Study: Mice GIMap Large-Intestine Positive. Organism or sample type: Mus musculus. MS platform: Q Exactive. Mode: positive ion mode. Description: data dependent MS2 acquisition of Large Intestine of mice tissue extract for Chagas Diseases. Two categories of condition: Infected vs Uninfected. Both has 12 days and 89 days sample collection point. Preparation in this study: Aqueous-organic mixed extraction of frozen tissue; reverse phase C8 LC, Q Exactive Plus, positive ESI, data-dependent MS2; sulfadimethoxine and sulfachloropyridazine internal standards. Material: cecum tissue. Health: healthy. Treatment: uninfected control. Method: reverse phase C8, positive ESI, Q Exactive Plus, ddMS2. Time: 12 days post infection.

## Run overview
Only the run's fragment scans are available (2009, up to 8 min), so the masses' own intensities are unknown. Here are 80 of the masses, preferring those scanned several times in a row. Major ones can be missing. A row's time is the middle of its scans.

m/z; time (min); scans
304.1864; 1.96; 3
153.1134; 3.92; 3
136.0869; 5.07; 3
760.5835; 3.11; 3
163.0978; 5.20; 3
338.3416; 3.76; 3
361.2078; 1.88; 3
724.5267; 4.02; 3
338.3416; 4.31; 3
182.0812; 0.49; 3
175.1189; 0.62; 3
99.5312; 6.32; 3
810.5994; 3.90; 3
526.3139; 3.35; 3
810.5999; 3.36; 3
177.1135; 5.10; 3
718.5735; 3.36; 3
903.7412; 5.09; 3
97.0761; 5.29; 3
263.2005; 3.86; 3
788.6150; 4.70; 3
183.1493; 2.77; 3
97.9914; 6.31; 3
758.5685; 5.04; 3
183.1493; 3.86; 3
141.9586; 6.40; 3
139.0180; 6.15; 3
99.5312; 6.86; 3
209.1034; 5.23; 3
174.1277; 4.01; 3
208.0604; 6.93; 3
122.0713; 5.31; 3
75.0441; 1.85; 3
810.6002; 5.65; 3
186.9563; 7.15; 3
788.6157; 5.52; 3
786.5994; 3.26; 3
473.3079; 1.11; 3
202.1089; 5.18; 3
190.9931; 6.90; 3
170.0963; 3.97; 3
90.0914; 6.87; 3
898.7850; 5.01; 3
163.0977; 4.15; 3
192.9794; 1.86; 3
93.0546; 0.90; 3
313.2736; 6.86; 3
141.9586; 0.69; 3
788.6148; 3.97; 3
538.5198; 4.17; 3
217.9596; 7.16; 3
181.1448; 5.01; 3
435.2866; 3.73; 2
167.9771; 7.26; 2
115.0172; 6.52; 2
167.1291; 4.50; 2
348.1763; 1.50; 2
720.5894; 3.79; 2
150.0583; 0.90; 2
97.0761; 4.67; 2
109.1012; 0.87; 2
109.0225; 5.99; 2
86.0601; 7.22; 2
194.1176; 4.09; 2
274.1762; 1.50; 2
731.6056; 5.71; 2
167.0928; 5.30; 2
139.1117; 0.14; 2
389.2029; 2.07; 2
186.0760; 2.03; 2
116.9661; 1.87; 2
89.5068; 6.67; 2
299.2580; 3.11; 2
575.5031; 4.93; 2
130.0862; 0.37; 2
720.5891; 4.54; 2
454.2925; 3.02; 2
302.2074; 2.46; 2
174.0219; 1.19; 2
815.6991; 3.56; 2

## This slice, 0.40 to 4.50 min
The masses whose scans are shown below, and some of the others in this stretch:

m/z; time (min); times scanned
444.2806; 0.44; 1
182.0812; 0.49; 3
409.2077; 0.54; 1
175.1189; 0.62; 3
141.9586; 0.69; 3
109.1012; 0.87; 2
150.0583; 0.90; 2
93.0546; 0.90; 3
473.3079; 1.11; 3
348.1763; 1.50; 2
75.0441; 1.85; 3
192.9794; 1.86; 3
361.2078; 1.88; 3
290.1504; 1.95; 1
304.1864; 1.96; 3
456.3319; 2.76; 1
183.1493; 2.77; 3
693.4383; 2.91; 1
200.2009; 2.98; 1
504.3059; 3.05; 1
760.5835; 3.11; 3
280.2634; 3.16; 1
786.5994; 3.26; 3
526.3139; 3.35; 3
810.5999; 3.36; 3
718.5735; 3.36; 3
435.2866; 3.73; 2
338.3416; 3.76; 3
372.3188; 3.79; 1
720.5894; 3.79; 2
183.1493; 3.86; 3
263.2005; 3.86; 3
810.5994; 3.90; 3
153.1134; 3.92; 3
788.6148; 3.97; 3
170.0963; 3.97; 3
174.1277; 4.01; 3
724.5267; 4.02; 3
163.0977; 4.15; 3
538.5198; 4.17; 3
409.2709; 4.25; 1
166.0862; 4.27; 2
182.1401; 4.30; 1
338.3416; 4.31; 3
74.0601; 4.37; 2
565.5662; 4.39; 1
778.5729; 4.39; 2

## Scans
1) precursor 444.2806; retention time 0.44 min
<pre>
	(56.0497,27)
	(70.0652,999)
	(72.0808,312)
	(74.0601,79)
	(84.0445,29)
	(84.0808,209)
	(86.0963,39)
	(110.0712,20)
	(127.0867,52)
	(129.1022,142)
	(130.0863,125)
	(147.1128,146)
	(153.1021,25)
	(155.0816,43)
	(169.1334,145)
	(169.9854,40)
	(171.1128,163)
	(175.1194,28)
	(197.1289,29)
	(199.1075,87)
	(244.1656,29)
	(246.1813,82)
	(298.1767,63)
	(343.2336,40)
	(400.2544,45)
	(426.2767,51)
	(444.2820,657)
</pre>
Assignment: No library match. No formula scored well. By mass alone: 171.1128 C8H15N2O2+, 169.1334 C9H17N2O+, 147.1128 C6H15N2O2+, 130.0863 C6H12NO2+, 129.1022 C6H13N2O+, 127.0867 C6H11N2O+, 84.0808 C5H10N+, 74.0601 C3H8NO+, 72.0808 C4H10N+, 70.0652 C4H8N+.

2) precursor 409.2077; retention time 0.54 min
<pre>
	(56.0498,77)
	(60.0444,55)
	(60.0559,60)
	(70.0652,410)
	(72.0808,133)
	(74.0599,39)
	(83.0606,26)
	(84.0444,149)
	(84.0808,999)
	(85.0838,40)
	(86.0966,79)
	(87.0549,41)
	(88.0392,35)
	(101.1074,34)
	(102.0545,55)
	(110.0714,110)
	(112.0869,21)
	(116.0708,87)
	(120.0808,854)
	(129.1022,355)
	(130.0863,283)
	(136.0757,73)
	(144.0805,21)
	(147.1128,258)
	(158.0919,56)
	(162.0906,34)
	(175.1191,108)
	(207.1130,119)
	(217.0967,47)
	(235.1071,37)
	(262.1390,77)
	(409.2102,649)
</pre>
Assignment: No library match. Ranked ion formulas (unconfirmed): C19H29N4O6+, score 0.37. By mass alone: 158.0919 C6H12N3O2+, 147.1128 C6H15N2O2+, 136.0757 C8H10NO+, 130.0863 C6H12NO2+, 129.1022 C6H13N2O+, 120.0808 C8H10N+, 116.0708 C5H10NO2+, 110.0714 C5H8N3+, 102.0545 C4H8NO2+, 86.0966 C5H12N+, 84.0808 C5H10N+, 84.0444 C4H6NO+, 72.0808 C4H10N+, 70.0652 C4H8N+, 60.0444 C2H6NO+, 56.0498 C3H6N+.

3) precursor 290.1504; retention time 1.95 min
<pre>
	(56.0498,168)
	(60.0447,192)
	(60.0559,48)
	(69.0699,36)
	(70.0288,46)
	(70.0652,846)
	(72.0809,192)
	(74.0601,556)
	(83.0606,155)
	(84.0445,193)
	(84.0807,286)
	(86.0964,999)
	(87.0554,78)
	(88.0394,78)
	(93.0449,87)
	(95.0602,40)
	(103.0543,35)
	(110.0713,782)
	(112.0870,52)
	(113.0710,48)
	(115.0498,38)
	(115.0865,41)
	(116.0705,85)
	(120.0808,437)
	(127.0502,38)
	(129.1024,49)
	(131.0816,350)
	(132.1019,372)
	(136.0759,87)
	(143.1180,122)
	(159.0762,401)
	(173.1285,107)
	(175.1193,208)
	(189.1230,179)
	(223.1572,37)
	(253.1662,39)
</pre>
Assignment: Tentative composition C15H20N3O3+. Another ion of the same compound would help confirm this. Estimated probability 0.56.
Annotated peaks:
  56.0498 C3H6N+
  60.0447 C2H6NO+
  70.0288 C3H4NO+
  70.0652 C4H8N+
  72.0809 C4H10N+
  74.0601 C3H8NO+
  83.0606 C4H7N2+
  84.0445 C4H6NO+
  84.0807 C5H10N+
  86.0964 C5H12N+
  87.0554 C3H7N2O+
  88.0394 C3H6NO2+
  93.0449 C5H5N2+
  95.0602 C5H7N2+
  110.0713 C5H8N3+
  112.0870 C5H10N3+
  113.0710 C5H9N2O+
  115.0865 C5H11N2O+
  116.0705 C5H10NO2+
  120.0808 C8H10N+
  129.1024 C6H13N2O+
  131.0816 C5H11N2O2+
  132.1019 C6H14NO2+
  136.0759 C8H10NO+
  143.1180 C7H15N2O+
  159.0762 C6H11N2O3+

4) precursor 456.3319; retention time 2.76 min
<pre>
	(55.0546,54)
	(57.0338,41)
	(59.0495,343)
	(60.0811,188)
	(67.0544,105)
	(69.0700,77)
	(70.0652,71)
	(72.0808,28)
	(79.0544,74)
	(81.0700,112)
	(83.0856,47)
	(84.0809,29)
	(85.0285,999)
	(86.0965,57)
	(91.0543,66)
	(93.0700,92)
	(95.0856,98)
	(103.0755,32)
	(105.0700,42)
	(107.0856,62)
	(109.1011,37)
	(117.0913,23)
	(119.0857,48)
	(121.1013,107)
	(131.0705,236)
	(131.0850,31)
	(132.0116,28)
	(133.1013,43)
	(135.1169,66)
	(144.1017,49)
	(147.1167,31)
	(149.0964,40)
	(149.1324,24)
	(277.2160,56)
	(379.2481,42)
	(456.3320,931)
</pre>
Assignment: [M+H]+ of CAR 18:2;O2, C25H45NO6 (rule-based lipid annotation).
Annotated peaks:
  55.0546 C4H7+
  57.0338 C3H5O+
  59.0495 C3H7O+
  60.0811 C3H10N+
  67.0544 C5H7+
  69.0700 C5H9+
  70.0652 C4H8N+
  79.0544 C6H7+
  81.0700 C6H9+
  83.0856 C6H11+
  85.0285 C4H5O2+
  86.0965 C5H12N+
  91.0543 C7H7+
  93.0700 C7H9+
  95.0856 C7H11+
  105.0700 C8H9+
  107.0856 C8H11+
  119.0857 C9H11+
  121.1013 C9H13+
  131.0705 C6H11O3+
  133.1013 C10H13+
  135.1169 C10H15+
  144.1017 C7H14NO2+
  149.0964 C10H13O+
  277.2160 C18H29O2+
  379.2481 C22H35O5+
  456.3320 C25H46NO6+ (precursor)

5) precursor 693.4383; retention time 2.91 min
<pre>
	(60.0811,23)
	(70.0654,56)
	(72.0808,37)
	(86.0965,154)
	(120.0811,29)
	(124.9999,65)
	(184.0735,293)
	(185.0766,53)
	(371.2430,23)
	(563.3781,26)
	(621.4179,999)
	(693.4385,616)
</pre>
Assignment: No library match. No formula scored well. By mass alone: 86.0965 C5H12N+, 70.0654 C4H8N+.

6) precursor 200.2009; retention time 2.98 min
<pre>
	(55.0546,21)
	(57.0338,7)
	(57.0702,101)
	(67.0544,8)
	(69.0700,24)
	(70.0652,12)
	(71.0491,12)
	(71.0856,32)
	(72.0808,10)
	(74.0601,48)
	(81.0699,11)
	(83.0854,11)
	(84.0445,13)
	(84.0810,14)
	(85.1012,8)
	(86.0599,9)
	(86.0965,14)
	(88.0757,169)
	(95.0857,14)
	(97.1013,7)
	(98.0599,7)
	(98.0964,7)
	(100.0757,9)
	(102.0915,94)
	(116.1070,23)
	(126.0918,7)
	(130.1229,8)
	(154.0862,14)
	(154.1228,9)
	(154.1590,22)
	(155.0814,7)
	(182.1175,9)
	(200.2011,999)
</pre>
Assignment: Likely Dodecanamide, CCCCCCCCCCCC(N)=O or a close isomer (C12H25NO, [M+H]+). Estimated probability 0.75. Likely class: Fatty Acyls.
Annotated peaks:
  55.0546 C4H7+
  57.0338 C3H5O+
  57.0702 C4H9+
  67.0544 C5H7+
  69.0700 C5H9+
  70.0652 C4H8N+
  71.0491 C4H7O+
  71.0856 C5H11+
  72.0808 C4H10N+
  74.0601 C3H8NO+
  81.0699 C6H9+
  83.0854 C6H11+
  84.0810 C5H10N+
  85.1012 C6H13+
  86.0599 C4H8NO+
  86.0965 C5H12N+
  88.0757 C4H10NO+
  95.0857 C7H11+
  97.1013 C7H13+
  98.0964 C6H12N+
  100.0757 C5H10NO+
  102.0915 C5H12NO+ (C7H14 lost)
  116.1070 C6H14NO+ (C6H12 lost)
  130.1229 C7H16NO+ (C5H10 lost)
  154.1590 C10H20N+ (C2H6O lost)
  200.2011 C12H26NO+ (precursor)

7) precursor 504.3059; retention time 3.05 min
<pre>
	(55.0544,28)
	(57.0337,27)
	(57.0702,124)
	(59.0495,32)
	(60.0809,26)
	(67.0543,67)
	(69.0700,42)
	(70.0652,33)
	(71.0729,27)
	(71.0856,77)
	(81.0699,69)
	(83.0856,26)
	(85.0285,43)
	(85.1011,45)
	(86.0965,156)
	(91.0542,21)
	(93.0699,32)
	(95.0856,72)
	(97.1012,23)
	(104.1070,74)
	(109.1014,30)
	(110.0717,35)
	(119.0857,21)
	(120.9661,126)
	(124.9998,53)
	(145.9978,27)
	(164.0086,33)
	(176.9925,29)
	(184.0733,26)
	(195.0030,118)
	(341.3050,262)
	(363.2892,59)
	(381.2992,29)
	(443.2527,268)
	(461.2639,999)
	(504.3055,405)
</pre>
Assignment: [M+Na]+ of C23H48NO7P. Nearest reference: LPE 18:0; the fit is partial.
Annotated peaks:
  145.9978 C2H6NNaO3P+
  164.0086 C2H8NNaO4P+
  176.9925 C3H7NaO5P+
  195.0030 C3H9NaO6P+
  341.3050 C21H41O3+
  443.2527 C21H41NaO6P+ (C2H7NO lost)
  461.2639 C21H43NaO7P+ (C2H5N lost)
  504.3055 C23H48NNaO7P+ (precursor)

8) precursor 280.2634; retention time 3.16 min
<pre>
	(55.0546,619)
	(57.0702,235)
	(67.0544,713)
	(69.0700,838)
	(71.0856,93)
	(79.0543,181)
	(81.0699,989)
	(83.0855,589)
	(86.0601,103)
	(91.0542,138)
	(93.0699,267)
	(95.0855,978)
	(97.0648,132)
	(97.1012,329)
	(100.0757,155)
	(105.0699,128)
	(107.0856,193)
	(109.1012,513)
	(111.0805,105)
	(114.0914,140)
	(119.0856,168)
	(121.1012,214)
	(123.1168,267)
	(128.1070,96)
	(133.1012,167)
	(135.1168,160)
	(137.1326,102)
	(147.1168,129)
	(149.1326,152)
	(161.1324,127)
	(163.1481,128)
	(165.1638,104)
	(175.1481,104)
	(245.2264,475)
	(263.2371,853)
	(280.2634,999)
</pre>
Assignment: A weak lead: FA 18:2 amide, C18H33NO, [M+H]+. Estimated probability 0.66.
Annotated peaks:
  55.0546 C4H7+
  57.0702 C4H9+
  67.0544 C5H7+
  69.0700 C5H9+
  71.0856 C5H11+
  79.0543 C6H7+
  81.0699 C6H9+
  83.0855 C6H11+
  86.0601 C4H8NO+
  91.0542 C7H7+
  93.0699 C7H9+
  95.0855 C7H11+
  97.0648 C6H9O+
  97.1012 C7H13+
  100.0757 C5H10NO+
  105.0699 C8H9+
  107.0856 C8H11+
  109.1012 C8H13+
  111.0805 C7H11O+
  114.0914 C6H12NO+
  119.0856 C9H11+
  121.1012 C9H13+
  123.1168 C9H15+
  128.1070 C7H14NO+
  133.1012 C10H13+
  135.1168 C10H15+
  137.1326 C10H17+
  147.1168 C11H15+
  149.1326 C11H17+
  163.1481 C12H19+
  165.1638 C12H21+
  245.2264 C18H29+ (H2O + NH3 lost)
  263.2371 C18H31O+ (NH3 lost)
  280.2634 C18H34NO+ (precursor)

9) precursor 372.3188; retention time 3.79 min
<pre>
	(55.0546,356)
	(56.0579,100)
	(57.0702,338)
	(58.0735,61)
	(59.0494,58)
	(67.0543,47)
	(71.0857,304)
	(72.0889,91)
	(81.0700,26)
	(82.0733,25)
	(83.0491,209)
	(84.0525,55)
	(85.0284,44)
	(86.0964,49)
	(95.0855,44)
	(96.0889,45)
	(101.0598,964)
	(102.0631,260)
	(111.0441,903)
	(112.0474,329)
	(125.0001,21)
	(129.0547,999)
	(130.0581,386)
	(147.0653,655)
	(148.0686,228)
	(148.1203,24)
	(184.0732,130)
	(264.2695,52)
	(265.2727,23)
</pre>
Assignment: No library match. No formula scored well. By mass alone: 147.0653 C6H11O4+, 129.0547 C6H9O3+, 111.0441 C6H7O2+, 101.0598 C5H9O2+, 83.0491 C5H7O+, 71.0857 C5H11+, 59.0494 C3H7O+, 57.0702 C4H9+, 55.0546 C4H7+.

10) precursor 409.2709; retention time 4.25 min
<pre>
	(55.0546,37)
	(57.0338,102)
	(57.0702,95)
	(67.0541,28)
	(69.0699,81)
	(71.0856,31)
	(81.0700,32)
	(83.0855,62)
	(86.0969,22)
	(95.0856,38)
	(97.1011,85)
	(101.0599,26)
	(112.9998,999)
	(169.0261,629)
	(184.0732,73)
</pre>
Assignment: Likely formula C20H41O6P ([M+H]+, ion C20H42O6P+). Estimated probability 0.90.
Possible structures for C20H41O6P [M+H]+ (probability):
  CCCCCCCCCCCCCCCC1OCC(COP(=O)(O)OC)O1 (in silico) 0.19
  other 0.81
Annotated peaks:
  57.0338 C3H5O+
  57.0702 C4H9+
  69.0699 C5H9+
  83.0855 C6H11+
  97.1011 C7H13+
  112.9998 CH6O4P+
  169.0261 C4H10O5P+

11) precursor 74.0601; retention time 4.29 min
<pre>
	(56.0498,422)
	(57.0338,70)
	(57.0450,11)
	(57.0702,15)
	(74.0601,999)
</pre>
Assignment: Tentatively Aminoacetone, CC(=O)CN (C3H7NO, [M+H]+). Estimated probability 0.52.
Possible structures for C3H7NO [M+H]+ (probability):
  Aminoacetone, CC(=O)CN 0.52
  other 0.48
Annotated peaks:
  56.0498 C3H6N+ (H2O lost)
  57.0338 C3H5O+ (NH3 lost)
  74.0601 C3H8NO+ (precursor)

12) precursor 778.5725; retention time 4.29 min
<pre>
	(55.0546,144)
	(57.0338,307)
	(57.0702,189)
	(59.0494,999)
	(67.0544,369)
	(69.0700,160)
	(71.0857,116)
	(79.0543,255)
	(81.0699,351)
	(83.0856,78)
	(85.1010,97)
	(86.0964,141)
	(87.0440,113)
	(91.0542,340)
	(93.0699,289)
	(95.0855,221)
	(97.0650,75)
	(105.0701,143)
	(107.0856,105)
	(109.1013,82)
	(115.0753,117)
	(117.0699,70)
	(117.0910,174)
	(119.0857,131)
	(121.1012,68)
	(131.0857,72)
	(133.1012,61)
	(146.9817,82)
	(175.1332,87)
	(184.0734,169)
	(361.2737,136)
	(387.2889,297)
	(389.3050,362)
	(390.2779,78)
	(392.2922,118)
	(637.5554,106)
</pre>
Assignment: Tentative composition C45H81NO7P+. A better scan would help confirm this. Estimated probability 0.84.
Annotated peaks:
  55.0546 C4H7+
  57.0338 C3H5O+
  57.0702 C4H9+
  59.0494 C3H7O+
  67.0544 C5H7+
  69.0700 C5H9+
  71.0857 C5H11+
  79.0543 C6H7+
  81.0699 C6H9+
  83.0856 C6H11+
  85.1010 C6H13+
  86.0964 C5H12N+
  87.0440 C4H7O2+
  91.0542 C7H7+
  93.0699 C7H9+
  95.0855 C7H11+
  97.0650 C6H9O+
  105.0701 C8H9+
  107.0856 C8H11+
  109.1013 C8H13+
  115.0753 C6H11O2+
  117.0699 C9H9+
  117.0910 C6H13O2+
  119.0857 C9H11+
  121.1012 C9H13+
  131.0857 C10H11+
  133.1012 C10H13+
  175.1332 C9H19O3+
  184.0734 C5H15NO4P+
  361.2737 C23H37O3+
  387.2889 C25H39O3+
  389.3050 C25H41O3+
  390.2779 C20H41NO4P+
  392.2922 C20H43NO4P+
  637.5554 C43H73O3+

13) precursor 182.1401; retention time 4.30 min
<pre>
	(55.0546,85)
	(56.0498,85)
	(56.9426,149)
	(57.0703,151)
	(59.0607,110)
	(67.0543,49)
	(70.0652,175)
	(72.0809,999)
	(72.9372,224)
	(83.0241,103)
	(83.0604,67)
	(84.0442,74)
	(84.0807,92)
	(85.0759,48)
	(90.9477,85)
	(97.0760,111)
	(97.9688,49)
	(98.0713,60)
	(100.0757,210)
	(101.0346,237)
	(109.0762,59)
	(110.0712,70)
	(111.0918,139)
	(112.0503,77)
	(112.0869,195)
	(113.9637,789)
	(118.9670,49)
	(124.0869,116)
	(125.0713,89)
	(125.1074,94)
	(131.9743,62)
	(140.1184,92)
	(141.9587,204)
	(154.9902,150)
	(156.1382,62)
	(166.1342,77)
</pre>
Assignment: Tentative composition C8H16N5+. Another ion of the same compound would help confirm this.

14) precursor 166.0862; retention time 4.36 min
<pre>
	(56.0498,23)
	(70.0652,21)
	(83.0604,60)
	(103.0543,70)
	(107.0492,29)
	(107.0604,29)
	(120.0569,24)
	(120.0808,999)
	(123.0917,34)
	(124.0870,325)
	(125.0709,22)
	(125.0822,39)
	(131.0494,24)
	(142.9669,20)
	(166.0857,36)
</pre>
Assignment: [M+H]+ of C9H11NO2, probably Phenylalanine, NC(Cc1ccccc1)C(=O)O. Estimated probability 0.89.
Possible structures for C9H11NO2 [M+H]+ (probability):
  Phenylalanine, NC(Cc1ccccc1)C(=O)O 0.89
  other 0.11
Annotated peaks:
  103.0543 C8H7+ (CH5NO2 lost)
  120.0808 C8H10N+ phenylalanine immonium
  166.0857 C9H12NO2+ (precursor)

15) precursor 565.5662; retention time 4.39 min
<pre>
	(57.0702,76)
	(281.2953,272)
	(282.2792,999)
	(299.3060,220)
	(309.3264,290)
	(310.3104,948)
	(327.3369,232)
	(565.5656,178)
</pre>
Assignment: Likely N-[2-(hexadecanoylamino)ethyl]octadecanamide, CCCCCCCCCCCCCCCCCC(=O)NCCNC(=O)CCCCCCCCCCCCCCC or a close isomer (C36H72N2O2, [M+H]+). Estimated probability 0.73. Likely class: Fatty Acyls.
Annotated peaks:
  57.0702 C4H9+
  281.2953 C18H37N2+
  282.2792 C18H36NO+
  299.3060 C18H39N2O+
  309.3264 C20H41N2+
  310.3104 C20H40NO+
  327.3369 C20H43N2O+
  565.5656 C36H73N2O2+ (precursor)

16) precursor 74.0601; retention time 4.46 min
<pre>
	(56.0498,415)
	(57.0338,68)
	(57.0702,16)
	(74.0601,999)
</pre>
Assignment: Tentatively Aminoacetone, CC(=O)CN (C3H7NO, [M+H]+). Estimated probability 0.52.
Possible structures for C3H7NO [M+H]+ (probability):
  Aminoacetone, CC(=O)CN 0.52
  other 0.48
Annotated peaks:
  56.0498 C3H6N+ (H2O lost)
  57.0338 C3H5O+ (NH3 lost)
  74.0601 C3H8NO+ (precursor)

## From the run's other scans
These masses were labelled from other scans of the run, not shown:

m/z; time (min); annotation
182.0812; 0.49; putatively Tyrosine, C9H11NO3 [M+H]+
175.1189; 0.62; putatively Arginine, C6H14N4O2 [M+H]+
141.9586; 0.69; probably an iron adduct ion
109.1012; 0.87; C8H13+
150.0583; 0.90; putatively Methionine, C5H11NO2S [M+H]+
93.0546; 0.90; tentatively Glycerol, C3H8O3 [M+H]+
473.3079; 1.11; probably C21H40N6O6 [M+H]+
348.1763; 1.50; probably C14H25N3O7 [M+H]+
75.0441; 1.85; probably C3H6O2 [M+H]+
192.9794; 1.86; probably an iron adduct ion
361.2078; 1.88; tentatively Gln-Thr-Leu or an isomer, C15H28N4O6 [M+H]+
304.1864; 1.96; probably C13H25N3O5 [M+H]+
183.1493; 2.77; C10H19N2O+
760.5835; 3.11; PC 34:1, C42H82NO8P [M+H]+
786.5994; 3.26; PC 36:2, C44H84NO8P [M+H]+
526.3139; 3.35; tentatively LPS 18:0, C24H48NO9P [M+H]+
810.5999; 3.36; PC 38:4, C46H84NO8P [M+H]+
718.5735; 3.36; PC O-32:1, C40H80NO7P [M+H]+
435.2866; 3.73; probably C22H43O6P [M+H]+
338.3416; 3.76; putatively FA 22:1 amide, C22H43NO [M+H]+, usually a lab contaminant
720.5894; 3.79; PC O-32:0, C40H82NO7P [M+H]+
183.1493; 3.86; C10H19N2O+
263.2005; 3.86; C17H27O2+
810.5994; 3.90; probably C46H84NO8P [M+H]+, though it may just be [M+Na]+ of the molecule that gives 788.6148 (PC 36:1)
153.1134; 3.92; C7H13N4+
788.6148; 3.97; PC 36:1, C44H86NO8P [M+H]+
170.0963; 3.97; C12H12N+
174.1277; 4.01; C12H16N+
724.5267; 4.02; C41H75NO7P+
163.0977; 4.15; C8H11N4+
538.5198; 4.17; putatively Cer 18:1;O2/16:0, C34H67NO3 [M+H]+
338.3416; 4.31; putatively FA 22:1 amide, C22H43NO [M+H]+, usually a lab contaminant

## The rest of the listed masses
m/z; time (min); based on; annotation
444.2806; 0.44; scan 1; no label
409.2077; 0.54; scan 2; no label
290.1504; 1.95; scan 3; tentatively C15H20N3O3+
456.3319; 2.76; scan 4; CAR 18:2;O2, C25H45NO6 [M+H]+
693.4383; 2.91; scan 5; no label
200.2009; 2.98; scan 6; likely Dodecanamide or an isomer, C12H25NO [M+H]+, usually a lab contaminant
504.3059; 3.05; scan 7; tentatively LPE 18:0 or an isomer, C23H48NO7P [M+Na]+
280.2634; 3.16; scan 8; tentatively FA 18:2 amide, C18H33NO [M+H]+
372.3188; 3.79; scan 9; no label
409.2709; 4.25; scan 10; probably C20H41O6P [M+H]+
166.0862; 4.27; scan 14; likely Phenylalanine, C9H11NO2 [M+H]+
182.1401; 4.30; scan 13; tentatively C8H16N5+
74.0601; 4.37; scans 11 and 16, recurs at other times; tentatively Aminoacetone, C3H7NO [M+H]+ (perhaps background, or a peak's tail)
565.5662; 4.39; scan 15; likely N-[2-(hexadecanoylamino)ethyl]octadecanamide or an isomer, C36H72N2O2 [M+H]+, usually a lab contaminant
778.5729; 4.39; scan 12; tentatively C45H81NO7P+